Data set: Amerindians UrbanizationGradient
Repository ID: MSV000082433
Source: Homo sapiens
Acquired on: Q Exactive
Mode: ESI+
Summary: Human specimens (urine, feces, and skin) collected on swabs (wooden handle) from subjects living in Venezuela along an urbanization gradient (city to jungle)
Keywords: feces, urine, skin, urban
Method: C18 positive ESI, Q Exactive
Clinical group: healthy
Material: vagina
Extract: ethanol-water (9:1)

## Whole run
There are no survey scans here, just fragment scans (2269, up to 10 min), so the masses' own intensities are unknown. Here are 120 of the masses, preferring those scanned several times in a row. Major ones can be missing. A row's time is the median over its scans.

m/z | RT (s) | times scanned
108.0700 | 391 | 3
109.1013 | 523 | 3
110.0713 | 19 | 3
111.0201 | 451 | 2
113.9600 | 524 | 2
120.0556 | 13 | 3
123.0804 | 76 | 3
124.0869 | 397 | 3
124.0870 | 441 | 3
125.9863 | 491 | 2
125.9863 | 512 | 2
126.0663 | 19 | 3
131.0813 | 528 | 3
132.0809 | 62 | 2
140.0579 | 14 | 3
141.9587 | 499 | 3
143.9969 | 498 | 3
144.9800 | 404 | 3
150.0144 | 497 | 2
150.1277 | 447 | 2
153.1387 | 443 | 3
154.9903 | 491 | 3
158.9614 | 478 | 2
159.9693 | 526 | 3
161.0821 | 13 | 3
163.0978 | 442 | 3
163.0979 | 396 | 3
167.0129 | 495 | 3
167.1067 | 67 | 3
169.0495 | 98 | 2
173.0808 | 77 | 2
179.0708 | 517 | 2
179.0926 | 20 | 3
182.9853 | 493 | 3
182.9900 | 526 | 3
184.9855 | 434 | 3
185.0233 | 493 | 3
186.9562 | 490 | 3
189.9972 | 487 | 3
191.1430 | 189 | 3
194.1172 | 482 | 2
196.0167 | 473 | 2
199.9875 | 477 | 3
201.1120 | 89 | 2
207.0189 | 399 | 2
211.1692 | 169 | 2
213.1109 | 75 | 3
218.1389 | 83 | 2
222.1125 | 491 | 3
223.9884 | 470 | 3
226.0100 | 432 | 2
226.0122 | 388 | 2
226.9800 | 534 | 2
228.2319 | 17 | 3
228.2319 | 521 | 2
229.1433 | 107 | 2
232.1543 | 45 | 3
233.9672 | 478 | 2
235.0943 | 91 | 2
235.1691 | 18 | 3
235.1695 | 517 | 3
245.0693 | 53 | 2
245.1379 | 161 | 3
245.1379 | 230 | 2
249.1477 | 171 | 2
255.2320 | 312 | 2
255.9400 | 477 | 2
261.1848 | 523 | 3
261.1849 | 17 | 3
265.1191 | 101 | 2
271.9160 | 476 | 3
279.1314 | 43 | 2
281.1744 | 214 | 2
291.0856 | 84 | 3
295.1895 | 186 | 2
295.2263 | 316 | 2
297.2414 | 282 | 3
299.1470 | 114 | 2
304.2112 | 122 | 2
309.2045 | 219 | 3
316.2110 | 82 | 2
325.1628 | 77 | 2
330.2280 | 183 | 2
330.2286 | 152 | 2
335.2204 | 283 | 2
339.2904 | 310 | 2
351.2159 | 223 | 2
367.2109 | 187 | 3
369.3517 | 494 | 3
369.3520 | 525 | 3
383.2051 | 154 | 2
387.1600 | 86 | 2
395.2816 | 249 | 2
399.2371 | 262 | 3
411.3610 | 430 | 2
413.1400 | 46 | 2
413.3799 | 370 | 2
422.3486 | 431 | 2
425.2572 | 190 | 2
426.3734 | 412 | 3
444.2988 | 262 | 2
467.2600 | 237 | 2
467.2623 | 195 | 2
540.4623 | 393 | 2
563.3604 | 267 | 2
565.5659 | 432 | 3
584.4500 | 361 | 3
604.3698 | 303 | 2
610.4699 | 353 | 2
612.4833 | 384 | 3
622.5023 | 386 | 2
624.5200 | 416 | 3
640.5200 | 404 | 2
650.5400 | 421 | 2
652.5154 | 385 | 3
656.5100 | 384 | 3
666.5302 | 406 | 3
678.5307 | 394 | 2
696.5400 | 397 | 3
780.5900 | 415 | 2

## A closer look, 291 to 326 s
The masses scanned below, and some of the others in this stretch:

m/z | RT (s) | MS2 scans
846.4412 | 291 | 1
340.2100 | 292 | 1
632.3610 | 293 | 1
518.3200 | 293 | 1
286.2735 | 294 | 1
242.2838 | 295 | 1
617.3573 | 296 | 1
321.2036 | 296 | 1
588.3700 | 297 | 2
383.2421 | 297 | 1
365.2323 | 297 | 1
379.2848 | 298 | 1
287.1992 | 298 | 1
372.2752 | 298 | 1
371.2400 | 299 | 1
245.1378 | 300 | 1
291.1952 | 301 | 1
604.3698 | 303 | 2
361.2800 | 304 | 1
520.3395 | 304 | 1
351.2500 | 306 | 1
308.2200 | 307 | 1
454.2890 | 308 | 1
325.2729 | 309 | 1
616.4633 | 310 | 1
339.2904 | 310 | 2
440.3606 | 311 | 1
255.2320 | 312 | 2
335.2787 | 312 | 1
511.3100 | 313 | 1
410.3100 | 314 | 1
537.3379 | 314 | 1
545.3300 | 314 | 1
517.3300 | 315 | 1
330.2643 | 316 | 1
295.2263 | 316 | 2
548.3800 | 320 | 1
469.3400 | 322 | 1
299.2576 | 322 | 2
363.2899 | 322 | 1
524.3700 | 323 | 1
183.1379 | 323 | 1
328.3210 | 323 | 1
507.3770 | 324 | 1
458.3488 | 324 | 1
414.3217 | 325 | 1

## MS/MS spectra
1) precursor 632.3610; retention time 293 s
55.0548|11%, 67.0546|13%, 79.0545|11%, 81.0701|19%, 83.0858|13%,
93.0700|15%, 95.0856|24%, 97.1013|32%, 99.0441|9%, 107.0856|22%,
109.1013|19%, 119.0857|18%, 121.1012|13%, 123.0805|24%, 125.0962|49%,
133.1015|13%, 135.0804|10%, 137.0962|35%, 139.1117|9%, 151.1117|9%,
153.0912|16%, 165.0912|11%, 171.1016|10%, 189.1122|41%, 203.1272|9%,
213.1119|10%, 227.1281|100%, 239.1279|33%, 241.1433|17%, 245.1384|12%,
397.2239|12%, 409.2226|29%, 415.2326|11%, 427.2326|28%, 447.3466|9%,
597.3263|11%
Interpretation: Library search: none. Tentative formulas, best first: C35H54NO7S+, score 0.12. Losses from the precursor: H2O + NH3 to 597.3263. Low-mass fragments fit 119.0857 C9H11+, 109.1013 C8H13+, 107.0856 C8H11+, 97.1013 C7H13+, 95.0856 C7H11+, 93.0700 C7H9+, 83.0858 C6H11+, 81.0701 C6H9+, 79.0545 C6H7+, 67.0546 C5H7+, 55.0548 C4H7+.

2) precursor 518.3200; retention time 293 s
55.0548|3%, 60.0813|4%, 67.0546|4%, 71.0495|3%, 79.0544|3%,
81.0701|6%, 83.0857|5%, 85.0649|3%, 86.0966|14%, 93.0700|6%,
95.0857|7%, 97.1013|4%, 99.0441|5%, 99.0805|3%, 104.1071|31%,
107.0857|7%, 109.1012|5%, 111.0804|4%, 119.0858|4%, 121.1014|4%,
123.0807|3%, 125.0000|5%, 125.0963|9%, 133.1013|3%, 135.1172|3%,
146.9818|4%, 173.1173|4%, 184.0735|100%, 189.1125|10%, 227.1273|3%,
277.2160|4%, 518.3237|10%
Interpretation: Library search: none. Tentative formulas, best first: C24H50NNaO7P+, score 0.39. Low-mass fragments fit 109.1012 C8H13+, 107.0857 C8H11+, 104.1071 C5H14NO+, 95.0857 C7H11+, 93.0700 C7H9+, 86.0966 C5H12N+, 81.0701 C6H9+.

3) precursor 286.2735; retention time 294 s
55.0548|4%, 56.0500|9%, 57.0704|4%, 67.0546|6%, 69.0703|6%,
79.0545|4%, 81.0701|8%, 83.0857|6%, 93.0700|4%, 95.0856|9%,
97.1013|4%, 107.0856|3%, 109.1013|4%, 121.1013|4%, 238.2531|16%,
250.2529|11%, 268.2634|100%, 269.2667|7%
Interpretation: Likely formula C17H35NO2 ([M+H]+, ion C17H36NO2+). Confidence 0.97. Class: Organooxygen compounds.
Peak formulas, by exact mass: m/z 268.2634 C17H34NO+ (loss of H2O) | m/z 250.2529 C17H32N+ (loss of 2 H2O) | m/z 238.2531 C16H32N+ (loss of CH4O2) | m/z 109.1013 C8H13+ | m/z 97.1013 C7H13+ | m/z 95.0856 C7H11+ | m/z 93.0700 C7H9+ | m/z 83.0857 C6H11+ | m/z 81.0701 C6H9+ | m/z 69.0703 C5H9+ | m/z 67.0546 C5H7+ | m/z 57.0704 C4H9+ | m/z 56.0500 C3H6N+

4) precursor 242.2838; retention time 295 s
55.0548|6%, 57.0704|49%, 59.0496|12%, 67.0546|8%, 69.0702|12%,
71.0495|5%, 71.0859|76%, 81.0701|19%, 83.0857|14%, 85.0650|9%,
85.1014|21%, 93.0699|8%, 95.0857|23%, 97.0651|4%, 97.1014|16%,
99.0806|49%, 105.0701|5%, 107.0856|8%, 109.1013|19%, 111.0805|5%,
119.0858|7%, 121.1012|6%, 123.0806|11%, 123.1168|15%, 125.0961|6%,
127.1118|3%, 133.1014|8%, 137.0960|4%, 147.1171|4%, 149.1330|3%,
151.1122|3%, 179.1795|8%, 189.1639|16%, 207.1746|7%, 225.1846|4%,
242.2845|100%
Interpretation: Composition C16H36N+; not identified further.

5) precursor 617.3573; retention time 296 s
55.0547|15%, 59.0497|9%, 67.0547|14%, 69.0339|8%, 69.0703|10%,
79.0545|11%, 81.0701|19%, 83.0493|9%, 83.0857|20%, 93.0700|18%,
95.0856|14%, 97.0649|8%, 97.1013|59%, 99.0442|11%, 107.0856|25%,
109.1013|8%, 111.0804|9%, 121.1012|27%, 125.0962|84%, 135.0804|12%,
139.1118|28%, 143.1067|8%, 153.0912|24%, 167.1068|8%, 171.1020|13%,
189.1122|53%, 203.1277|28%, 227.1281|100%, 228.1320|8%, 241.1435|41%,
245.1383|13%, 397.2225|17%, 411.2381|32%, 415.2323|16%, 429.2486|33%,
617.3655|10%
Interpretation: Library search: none. No confident formula. Low-mass fragments fit 171.1020 C9H15O3+, 109.1013 C8H13+, 107.0856 C8H11+, 97.1013 C7H13+, 95.0856 C7H11+, 93.0700 C7H9+, 83.0857 C6H11+, 81.0701 C6H9+, 79.0545 C6H7+, 69.0703 C5H9+, 69.0339 C4H5O+, 67.0547 C5H7+, 59.0497 C3H7O+, 55.0547 C4H7+.

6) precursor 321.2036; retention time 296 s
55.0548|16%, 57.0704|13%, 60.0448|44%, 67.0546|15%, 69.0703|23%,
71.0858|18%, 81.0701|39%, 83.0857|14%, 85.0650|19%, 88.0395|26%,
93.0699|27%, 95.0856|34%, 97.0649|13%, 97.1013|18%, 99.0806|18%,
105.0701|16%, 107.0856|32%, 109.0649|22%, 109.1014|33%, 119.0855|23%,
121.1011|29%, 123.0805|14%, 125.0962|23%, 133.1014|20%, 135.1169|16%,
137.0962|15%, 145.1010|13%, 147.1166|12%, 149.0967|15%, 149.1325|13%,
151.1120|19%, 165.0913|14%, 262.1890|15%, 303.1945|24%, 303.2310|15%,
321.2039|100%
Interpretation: Composition C17H30NaO4+; not identified further. This ion alone may not settle the call. Confidence 0.90.
Peak formulas, by exact mass: m/z 321.2039 precursor | m/z 303.1945 C17H28NaO3+ (loss of H2O) | m/z 165.0913 C10H13O2+ | m/z 151.1120 C10H15O+ | m/z 149.1325 C11H17+ | m/z 149.0967 C10H13O+ | m/z 147.1166 C11H15+ | m/z 145.1010 C11H13+ | m/z 137.0962 C9H13O+ | m/z 135.1169 C10H15+ | m/z 119.0855 C9H11+ | m/z 109.1014 C8H13+ | m/z 109.0649 C7H9O+ | m/z 107.0856 C8H11+ | m/z 105.0701 C8H9+ | m/z 99.0806 C6H11O+ | m/z 97.1013 C7H13+ | m/z 97.0649 C6H9O+ | m/z 95.0856 C7H11+ | m/z 93.0699 C7H9+ | m/z 85.0650 C5H9O+ | m/z 83.0857 C6H11+ | m/z 81.0701 C6H9+ | m/z 71.0858 C5H11+ | m/z 69.0703 C5H9+ | m/z 67.0546 C5H7+ | m/z 57.0704 C4H9+ | m/z 55.0548 C4H7+

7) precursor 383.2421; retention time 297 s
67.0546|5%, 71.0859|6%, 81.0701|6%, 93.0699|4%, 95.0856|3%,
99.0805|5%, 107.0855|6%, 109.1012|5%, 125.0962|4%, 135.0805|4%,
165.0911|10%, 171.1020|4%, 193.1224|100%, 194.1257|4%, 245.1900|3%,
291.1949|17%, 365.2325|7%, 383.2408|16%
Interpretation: Tentative composition C21H35O6+. A better scan would help confirm this. Confidence 0.76.
Peak formulas, by exact mass: m/z 383.2408 precursor | m/z 365.2325 C21H33O5+ (loss of H2O) | m/z 291.1949 C18H27O3+ (loss of C3H8O3) | m/z 193.1224 C12H17O2+ | m/z 165.0911 C10H13O2+ | m/z 109.1012 C8H13+ | m/z 107.0855 C8H11+ | m/z 99.0805 C6H11O+ | m/z 81.0701 C6H9+ | m/z 71.0859 C5H11+ | m/z 67.0546 C5H7+

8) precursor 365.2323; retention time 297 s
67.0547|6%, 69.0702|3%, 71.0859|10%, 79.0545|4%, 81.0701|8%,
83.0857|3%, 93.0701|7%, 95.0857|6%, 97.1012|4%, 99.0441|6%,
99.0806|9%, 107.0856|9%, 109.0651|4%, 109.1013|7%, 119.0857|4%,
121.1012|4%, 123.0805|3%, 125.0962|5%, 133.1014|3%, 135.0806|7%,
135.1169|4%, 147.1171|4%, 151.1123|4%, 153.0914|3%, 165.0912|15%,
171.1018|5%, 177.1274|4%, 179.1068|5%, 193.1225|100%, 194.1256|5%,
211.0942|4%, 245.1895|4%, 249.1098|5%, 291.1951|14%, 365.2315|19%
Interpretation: Likely formula C21H32O5 ([M+H]+, ion C21H33O5+). A better scan would help confirm this. Confidence 0.87.
Ranked candidates for C21H32O5 [M+H]+: CC(C)=CCC(O)C1(O)C(O)=C(C(=O)CC(C)C)C(=O)C1CC=C(C)C (20%) | CCC(C)C(=O)C1=C(O)C(O)(C(O)CC=C(C)C)C(CC=C(C)C)C1=O (10%) | CC(C)=CCC1=C(O)C(O)(CCC(C)C)C(=O)C(C(=O)CC(C)C)=C1O (3%) | not listed (67%)
Peak formulas, by exact mass: m/z 365.2315 precursor | m/z 291.1951 C18H27O3+ (loss of C3H6O2) | m/z 193.1225 C12H17O2+ | m/z 179.1068 C11H15O2+ | m/z 171.1018 C9H15O3+ | m/z 165.0912 C10H13O2+ | m/z 119.0857 C9H11+ | m/z 109.1013 C8H13+ | m/z 107.0856 C8H11+ | m/z 99.0806 C6H11O+ | m/z 99.0441 C5H7O2+ | m/z 97.1012 C7H13+ | m/z 95.0857 C7H11+ | m/z 93.0701 C7H9+ | m/z 81.0701 C6H9+ | m/z 71.0859 C5H11+ | m/z 67.0547 C5H7+

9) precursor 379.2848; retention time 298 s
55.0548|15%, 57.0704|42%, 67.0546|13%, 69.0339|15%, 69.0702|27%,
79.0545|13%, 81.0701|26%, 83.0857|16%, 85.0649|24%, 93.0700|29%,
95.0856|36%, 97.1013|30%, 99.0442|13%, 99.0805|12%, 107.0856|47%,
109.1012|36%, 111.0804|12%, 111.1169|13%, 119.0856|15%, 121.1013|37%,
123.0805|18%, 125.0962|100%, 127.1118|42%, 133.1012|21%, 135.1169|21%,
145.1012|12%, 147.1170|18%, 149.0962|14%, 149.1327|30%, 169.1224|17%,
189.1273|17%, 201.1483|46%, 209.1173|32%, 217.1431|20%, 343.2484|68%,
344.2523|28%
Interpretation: Tentative composition C23H39O4+. Confidence 0.78.
Peak formulas, by exact mass: m/z 217.1431 C11H21O4+ | m/z 209.1173 C12H17O3+ | m/z 201.1483 C11H21O3+ | m/z 189.1273 C13H17O+ | m/z 169.1224 C10H17O2+ | m/z 149.1327 C11H17+ | m/z 149.0962 C10H13O+ | m/z 147.1170 C11H15+ | m/z 145.1012 C11H13+ | m/z 135.1169 C10H15+ | m/z 127.1118 C8H15O+ | m/z 119.0856 C9H11+ | m/z 111.1169 C8H15+ | m/z 111.0804 C7H11O+ | m/z 109.1012 C8H13+ | m/z 107.0856 C8H11+ | m/z 99.0805 C6H11O+ | m/z 99.0442 C5H7O2+ | m/z 97.1013 C7H13+ | m/z 95.0856 C7H11+ | m/z 93.0700 C7H9+ | m/z 85.0649 C5H9O+ | m/z 83.0857 C6H11+ | m/z 81.0701 C6H9+ | m/z 79.0545 C6H7+ | m/z 69.0702 C5H9+ | m/z 69.0339 C4H5O+ | m/z 67.0546 C5H7+ | m/z 57.0704 C4H9+ | m/z 55.0548 C4H7+

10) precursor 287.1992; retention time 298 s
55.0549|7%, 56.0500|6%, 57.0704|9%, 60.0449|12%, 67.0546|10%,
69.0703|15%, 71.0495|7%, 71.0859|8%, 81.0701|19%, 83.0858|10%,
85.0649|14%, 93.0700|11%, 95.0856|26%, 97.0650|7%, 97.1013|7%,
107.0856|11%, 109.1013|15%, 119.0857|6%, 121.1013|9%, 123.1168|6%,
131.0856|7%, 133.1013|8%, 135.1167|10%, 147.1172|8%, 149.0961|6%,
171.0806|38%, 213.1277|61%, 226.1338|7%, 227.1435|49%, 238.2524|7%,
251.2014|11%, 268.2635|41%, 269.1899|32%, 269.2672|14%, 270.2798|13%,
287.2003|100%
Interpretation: Likely formula C19H26O2 ([M+H]+, ion C19H27O2+). Confidence 0.81.
Ranked candidates for C19H26O2 [M+H]+: 1,12-dihydroxy-20-norabieta-5(10),8,11,13-tetraene, CC(C)c1cc2c(cc1O)C1=C(CC2)C(C)(C)CCC1O (9%) | COc1cc2c(cc1C(C)C)C=C1C(C)(O)CCCC12C (4%) | not listed (87%)
Peak formulas, by exact mass: m/z 287.2003 precursor | m/z 269.1899 C19H25O+ (loss of H2O) | m/z 227.1435 C16H19O+ (loss of C3H8O) | m/z 213.1277 C15H17O+ (loss of C4H10O) | m/z 171.0806 C12H11O+ | m/z 149.0961 C10H13O+ | m/z 147.1172 C11H15+ | m/z 135.1167 C10H15+ | m/z 131.0856 C10H11+ | m/z 123.1168 C9H15+ | m/z 119.0857 C9H11+ | m/z 109.1013 C8H13+ | m/z 107.0856 C8H11+ | m/z 97.1013 C7H13+ | m/z 97.0650 C6H9O+ | m/z 95.0856 C7H11+ | m/z 93.0700 C7H9+ | m/z 85.0649 C5H9O+ | m/z 83.0858 C6H11+ | m/z 81.0701 C6H9+ | m/z 71.0859 C5H11+ | m/z 71.0495 C4H7O+ | m/z 69.0703 C5H9+ | m/z 67.0546 C5H7+ | m/z 57.0704 C4H9+ | m/z 55.0549 C4H7+

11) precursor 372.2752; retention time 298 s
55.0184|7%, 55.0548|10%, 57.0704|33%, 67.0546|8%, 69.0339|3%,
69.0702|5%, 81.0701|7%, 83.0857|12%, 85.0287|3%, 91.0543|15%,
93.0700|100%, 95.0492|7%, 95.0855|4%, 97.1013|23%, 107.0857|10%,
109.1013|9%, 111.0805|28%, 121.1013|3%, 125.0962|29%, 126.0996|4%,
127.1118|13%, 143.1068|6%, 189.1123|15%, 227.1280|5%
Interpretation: Likely formula C20H34O5 ([M+NH4]+, ion C20H38NO5+). Confidence 0.86.
Peak formulas, by exact mass: m/z 227.1280 C12H19O4+ | m/z 189.1123 C9H17O4+ | m/z 143.1068 C8H15O2+ | m/z 127.1118 C8H15O+ | m/z 111.0805 C7H11O+ | m/z 109.1013 C8H13+ | m/z 107.0857 C8H11+ | m/z 97.1013 C7H13+ | m/z 95.0492 C6H7O+ | m/z 93.0700 C7H9+ | m/z 91.0543 C7H7+ | m/z 83.0857 C6H11+ | m/z 81.0701 C6H9+ | m/z 69.0702 C5H9+ | m/z 67.0546 C5H7+ | m/z 57.0704 C4H9+ | m/z 55.0548 C4H7+ | m/z 55.0184 C3H3O+

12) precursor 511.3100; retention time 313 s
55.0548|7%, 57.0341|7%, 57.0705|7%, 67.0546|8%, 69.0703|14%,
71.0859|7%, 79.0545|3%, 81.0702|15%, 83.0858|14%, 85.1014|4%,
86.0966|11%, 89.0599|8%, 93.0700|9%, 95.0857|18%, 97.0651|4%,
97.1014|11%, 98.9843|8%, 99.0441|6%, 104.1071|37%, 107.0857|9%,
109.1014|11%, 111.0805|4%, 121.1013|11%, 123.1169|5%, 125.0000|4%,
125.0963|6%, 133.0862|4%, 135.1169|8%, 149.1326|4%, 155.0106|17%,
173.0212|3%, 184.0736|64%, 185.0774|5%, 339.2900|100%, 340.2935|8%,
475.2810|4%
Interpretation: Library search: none. No confident formula. Low-mass fragments fit 135.1169 C10H15+, 109.1014 C8H13+, 107.0857 C8H11+, 104.1071 C5H14NO+, 97.1014 C7H13+, 95.0857 C7H11+, 93.0700 C7H9+, 89.0599 C4H9O2+, 86.0966 C5H12N+, 83.0858 C6H11+, 81.0702 C6H9+, 71.0859 C5H11+, 69.0703 C5H9+, 67.0546 C5H7+, 57.0705 C4H9+, 57.0341 C3H5O+, 55.0548 C4H7+.

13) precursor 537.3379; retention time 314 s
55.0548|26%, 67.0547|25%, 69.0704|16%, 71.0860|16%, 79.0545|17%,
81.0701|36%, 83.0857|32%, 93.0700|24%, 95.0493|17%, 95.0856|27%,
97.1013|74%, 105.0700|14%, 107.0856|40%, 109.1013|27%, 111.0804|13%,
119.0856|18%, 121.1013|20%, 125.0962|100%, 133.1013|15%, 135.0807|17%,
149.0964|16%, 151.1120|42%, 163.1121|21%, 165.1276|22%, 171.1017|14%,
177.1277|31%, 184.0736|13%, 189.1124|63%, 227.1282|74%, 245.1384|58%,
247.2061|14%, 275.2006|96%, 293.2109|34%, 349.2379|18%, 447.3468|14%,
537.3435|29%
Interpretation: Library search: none. Tentative formulas, best first: C25H49N2O10+, score 0.19. Low-mass fragments fit 163.1121 C11H15O+, 151.1120 C10H15O+, 149.0964 C10H13O+, 119.0856 C9H11+, 109.1013 C8H13+, 107.0856 C8H11+, 105.0700 C8H9+, 97.1013 C7H13+, 95.0856 C7H11+, 93.0700 C7H9+, 83.0857 C6H11+, 81.0701 C6H9+, 79.0545 C6H7+, 71.0860 C5H11+, 69.0704 C5H9+, 67.0547 C5H7+, 55.0548 C4H7+.

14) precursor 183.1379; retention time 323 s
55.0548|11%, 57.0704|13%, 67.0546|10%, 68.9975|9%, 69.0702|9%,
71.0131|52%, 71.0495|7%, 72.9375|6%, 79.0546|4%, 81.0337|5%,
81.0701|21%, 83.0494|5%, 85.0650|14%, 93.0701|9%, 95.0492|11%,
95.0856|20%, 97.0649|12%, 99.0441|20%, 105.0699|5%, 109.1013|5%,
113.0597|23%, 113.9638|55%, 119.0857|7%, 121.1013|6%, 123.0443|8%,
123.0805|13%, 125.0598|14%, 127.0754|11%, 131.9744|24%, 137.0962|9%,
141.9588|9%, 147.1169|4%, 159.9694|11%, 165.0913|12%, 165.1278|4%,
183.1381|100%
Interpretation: Likely formula C11H18O2 ([M+H]+, ion C11H19O2+). Confidence 0.95.
Peak formulas, by exact mass: m/z 183.1381 precursor | m/z 165.1278 C11H17O+ (loss of H2O) | m/z 147.1169 C11H15+ (loss of 2 H2O) | m/z 137.0962 C9H13O+ (loss of C2H6O) | m/z 127.0754 C7H11O2+ (loss of C4H8) | m/z 125.0598 C7H9O2+ (loss of C4H10) | m/z 119.0857 C9H11+ | m/z 113.0597 C6H9O2+ (loss of C5H10) | m/z 109.1013 C8H13+ (loss of C3H6O2) | m/z 105.0699 C8H9+ | m/z 99.0441 C5H7O2+ (loss of C6H12) | m/z 97.0649 C6H9O+ (loss of C5H10O) | m/z 95.0856 C7H11+ (loss of C4H8O2) | m/z 95.0492 C6H7O+ (loss of C5H12O) | m/z 93.0701 C7H9+ (loss of C4H10O2) | m/z 85.0650 C5H9O+ (loss of C6H10O) | m/z 83.0494 C5H7O+ | m/z 81.0701 C6H9+ | m/z 81.0337 C5H5O+ | m/z 79.0546 C6H7+ | m/z 71.0495 C4H7O+ | m/z 71.0131 C3H3O2+ | m/z 69.0702 C5H9+ | m/z 68.9975 C3HO2+ | m/z 67.0546 C5H7+ | m/z 57.0704 C4H9+ | m/z 55.0548 C4H7+

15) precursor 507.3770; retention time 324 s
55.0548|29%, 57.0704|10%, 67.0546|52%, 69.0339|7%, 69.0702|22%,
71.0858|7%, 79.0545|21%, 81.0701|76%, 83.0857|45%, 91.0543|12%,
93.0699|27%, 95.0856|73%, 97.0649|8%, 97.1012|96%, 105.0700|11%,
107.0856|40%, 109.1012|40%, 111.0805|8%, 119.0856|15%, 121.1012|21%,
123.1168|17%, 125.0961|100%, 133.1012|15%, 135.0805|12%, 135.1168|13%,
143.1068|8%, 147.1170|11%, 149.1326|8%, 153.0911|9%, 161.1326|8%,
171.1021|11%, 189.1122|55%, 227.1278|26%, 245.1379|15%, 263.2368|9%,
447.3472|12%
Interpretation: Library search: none. Tentative formulas, best first: C29H51N2O5+, score 0.16. Low-mass fragments fit 171.1021 C9H15O3+, 161.1326 C12H17+, 149.1326 C11H17+, 147.1170 C11H15+, 135.1168 C10H15+, 123.1168 C9H15+, 119.0856 C9H11+, 109.1012 C8H13+, 107.0856 C8H11+, 105.0700 C8H9+, 97.1012 C7H13+, 95.0856 C7H11+, 93.0699 C7H9+, 91.0543 C7H7+, 83.0857 C6H11+, 81.0701 C6H9+, 79.0545 C6H7+, 71.0858 C5H11+, 69.0702 C5H9+, 69.0339 C4H5O+, 67.0546 C5H7+, 57.0704 C4H9+, 55.0548 C4H7+.

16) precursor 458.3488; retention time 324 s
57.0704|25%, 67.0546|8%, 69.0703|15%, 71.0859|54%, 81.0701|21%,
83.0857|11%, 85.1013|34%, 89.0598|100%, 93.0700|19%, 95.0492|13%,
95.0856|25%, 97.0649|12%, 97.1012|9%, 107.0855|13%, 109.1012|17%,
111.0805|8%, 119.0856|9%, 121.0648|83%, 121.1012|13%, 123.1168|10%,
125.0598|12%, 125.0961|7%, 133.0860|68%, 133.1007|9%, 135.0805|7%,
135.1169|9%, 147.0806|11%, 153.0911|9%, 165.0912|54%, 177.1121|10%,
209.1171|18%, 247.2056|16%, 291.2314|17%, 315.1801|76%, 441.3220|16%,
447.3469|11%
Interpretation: Likely formula C25H44O6 ([M+NH4]+, ion C25H48NO6+). Confidence 0.99.
Ranked candidates for C25H44O6 [M+NH4]+: CCCCCCC(C)(C)c1ccc(OCCOCCOCCOCCOCCO)cc1 (15%) | CCCCCCCCCc1ccc(OCCOCCOCCOCCOCCO)cc1 (12%) | not listed (73%)
Peak formulas, by exact mass: m/z 441.3220 C25H45O6+ (loss of NH3) | m/z 315.1801 C16H27O6+ | m/z 247.2056 C17H27O+ | m/z 209.1171 C12H17O3+ | m/z 165.0912 C10H13O2+ | m/z 153.0911 C9H13O2+ | m/z 147.0806 C10H11O+ | m/z 135.1169 C10H15+ | m/z 125.0598 C7H9O2+ | m/z 123.1168 C9H15+ | m/z 121.0648 C8H9O+ | m/z 119.0856 C9H11+ | m/z 111.0805 C7H11O+ | m/z 109.1012 C8H13+ | m/z 107.0855 C8H11+ | m/z 97.1012 C7H13+ | m/z 97.0649 C6H9O+ | m/z 95.0856 C7H11+ | m/z 95.0492 C6H7O+ | m/z 93.0700 C7H9+ | m/z 85.1013 C6H13+ | m/z 83.0857 C6H11+ | m/z 81.0701 C6H9+ | m/z 71.0859 C5H11+ | m/z 69.0703 C5H9+ | m/z 67.0546 C5H7+ | m/z 57.0704 C4H9+

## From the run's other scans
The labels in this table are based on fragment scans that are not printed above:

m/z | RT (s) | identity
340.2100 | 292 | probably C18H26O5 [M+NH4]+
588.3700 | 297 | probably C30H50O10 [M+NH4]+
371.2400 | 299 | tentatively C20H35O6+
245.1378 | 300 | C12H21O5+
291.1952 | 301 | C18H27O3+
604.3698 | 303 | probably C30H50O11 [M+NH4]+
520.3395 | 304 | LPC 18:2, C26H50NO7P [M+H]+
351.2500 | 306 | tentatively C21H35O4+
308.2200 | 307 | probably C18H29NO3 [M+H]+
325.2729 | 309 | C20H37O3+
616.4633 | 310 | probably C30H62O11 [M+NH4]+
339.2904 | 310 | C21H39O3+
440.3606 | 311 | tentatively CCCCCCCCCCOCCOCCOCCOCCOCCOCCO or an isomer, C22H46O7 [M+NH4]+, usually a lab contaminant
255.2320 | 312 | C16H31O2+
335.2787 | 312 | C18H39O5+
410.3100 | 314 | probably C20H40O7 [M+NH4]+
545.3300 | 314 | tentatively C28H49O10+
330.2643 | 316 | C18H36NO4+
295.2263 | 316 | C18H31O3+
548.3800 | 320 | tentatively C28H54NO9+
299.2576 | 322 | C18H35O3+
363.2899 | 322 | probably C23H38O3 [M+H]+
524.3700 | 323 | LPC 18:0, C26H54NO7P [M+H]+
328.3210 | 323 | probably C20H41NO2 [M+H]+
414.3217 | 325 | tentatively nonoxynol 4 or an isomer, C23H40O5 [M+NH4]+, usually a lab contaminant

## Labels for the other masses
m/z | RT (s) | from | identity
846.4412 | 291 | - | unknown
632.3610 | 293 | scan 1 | unknown
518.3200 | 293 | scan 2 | unknown
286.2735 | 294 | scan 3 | probably C17H35NO2 [M+H]+
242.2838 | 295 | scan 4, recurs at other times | probably C16H36N+ (perhaps background, or a peak's tail)
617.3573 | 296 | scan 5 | unknown
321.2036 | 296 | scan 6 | probably C17H30NaO4+
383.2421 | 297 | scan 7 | tentatively C21H35O6+
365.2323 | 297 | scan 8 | probably C21H32O5 [M+H]+
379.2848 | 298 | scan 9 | tentatively C23H39O4+
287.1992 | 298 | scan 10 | probably C19H26O2 [M+H]+
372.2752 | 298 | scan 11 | probably C20H34O5 [M+NH4]+
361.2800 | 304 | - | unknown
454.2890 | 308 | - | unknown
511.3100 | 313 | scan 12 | unknown
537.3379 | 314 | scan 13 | unknown
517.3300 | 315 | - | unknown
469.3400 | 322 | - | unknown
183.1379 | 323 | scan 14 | probably C11H18O2 [M+H]+
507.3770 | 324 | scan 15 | unknown
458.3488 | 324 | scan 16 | probably C25H44O6 [M+NH4]+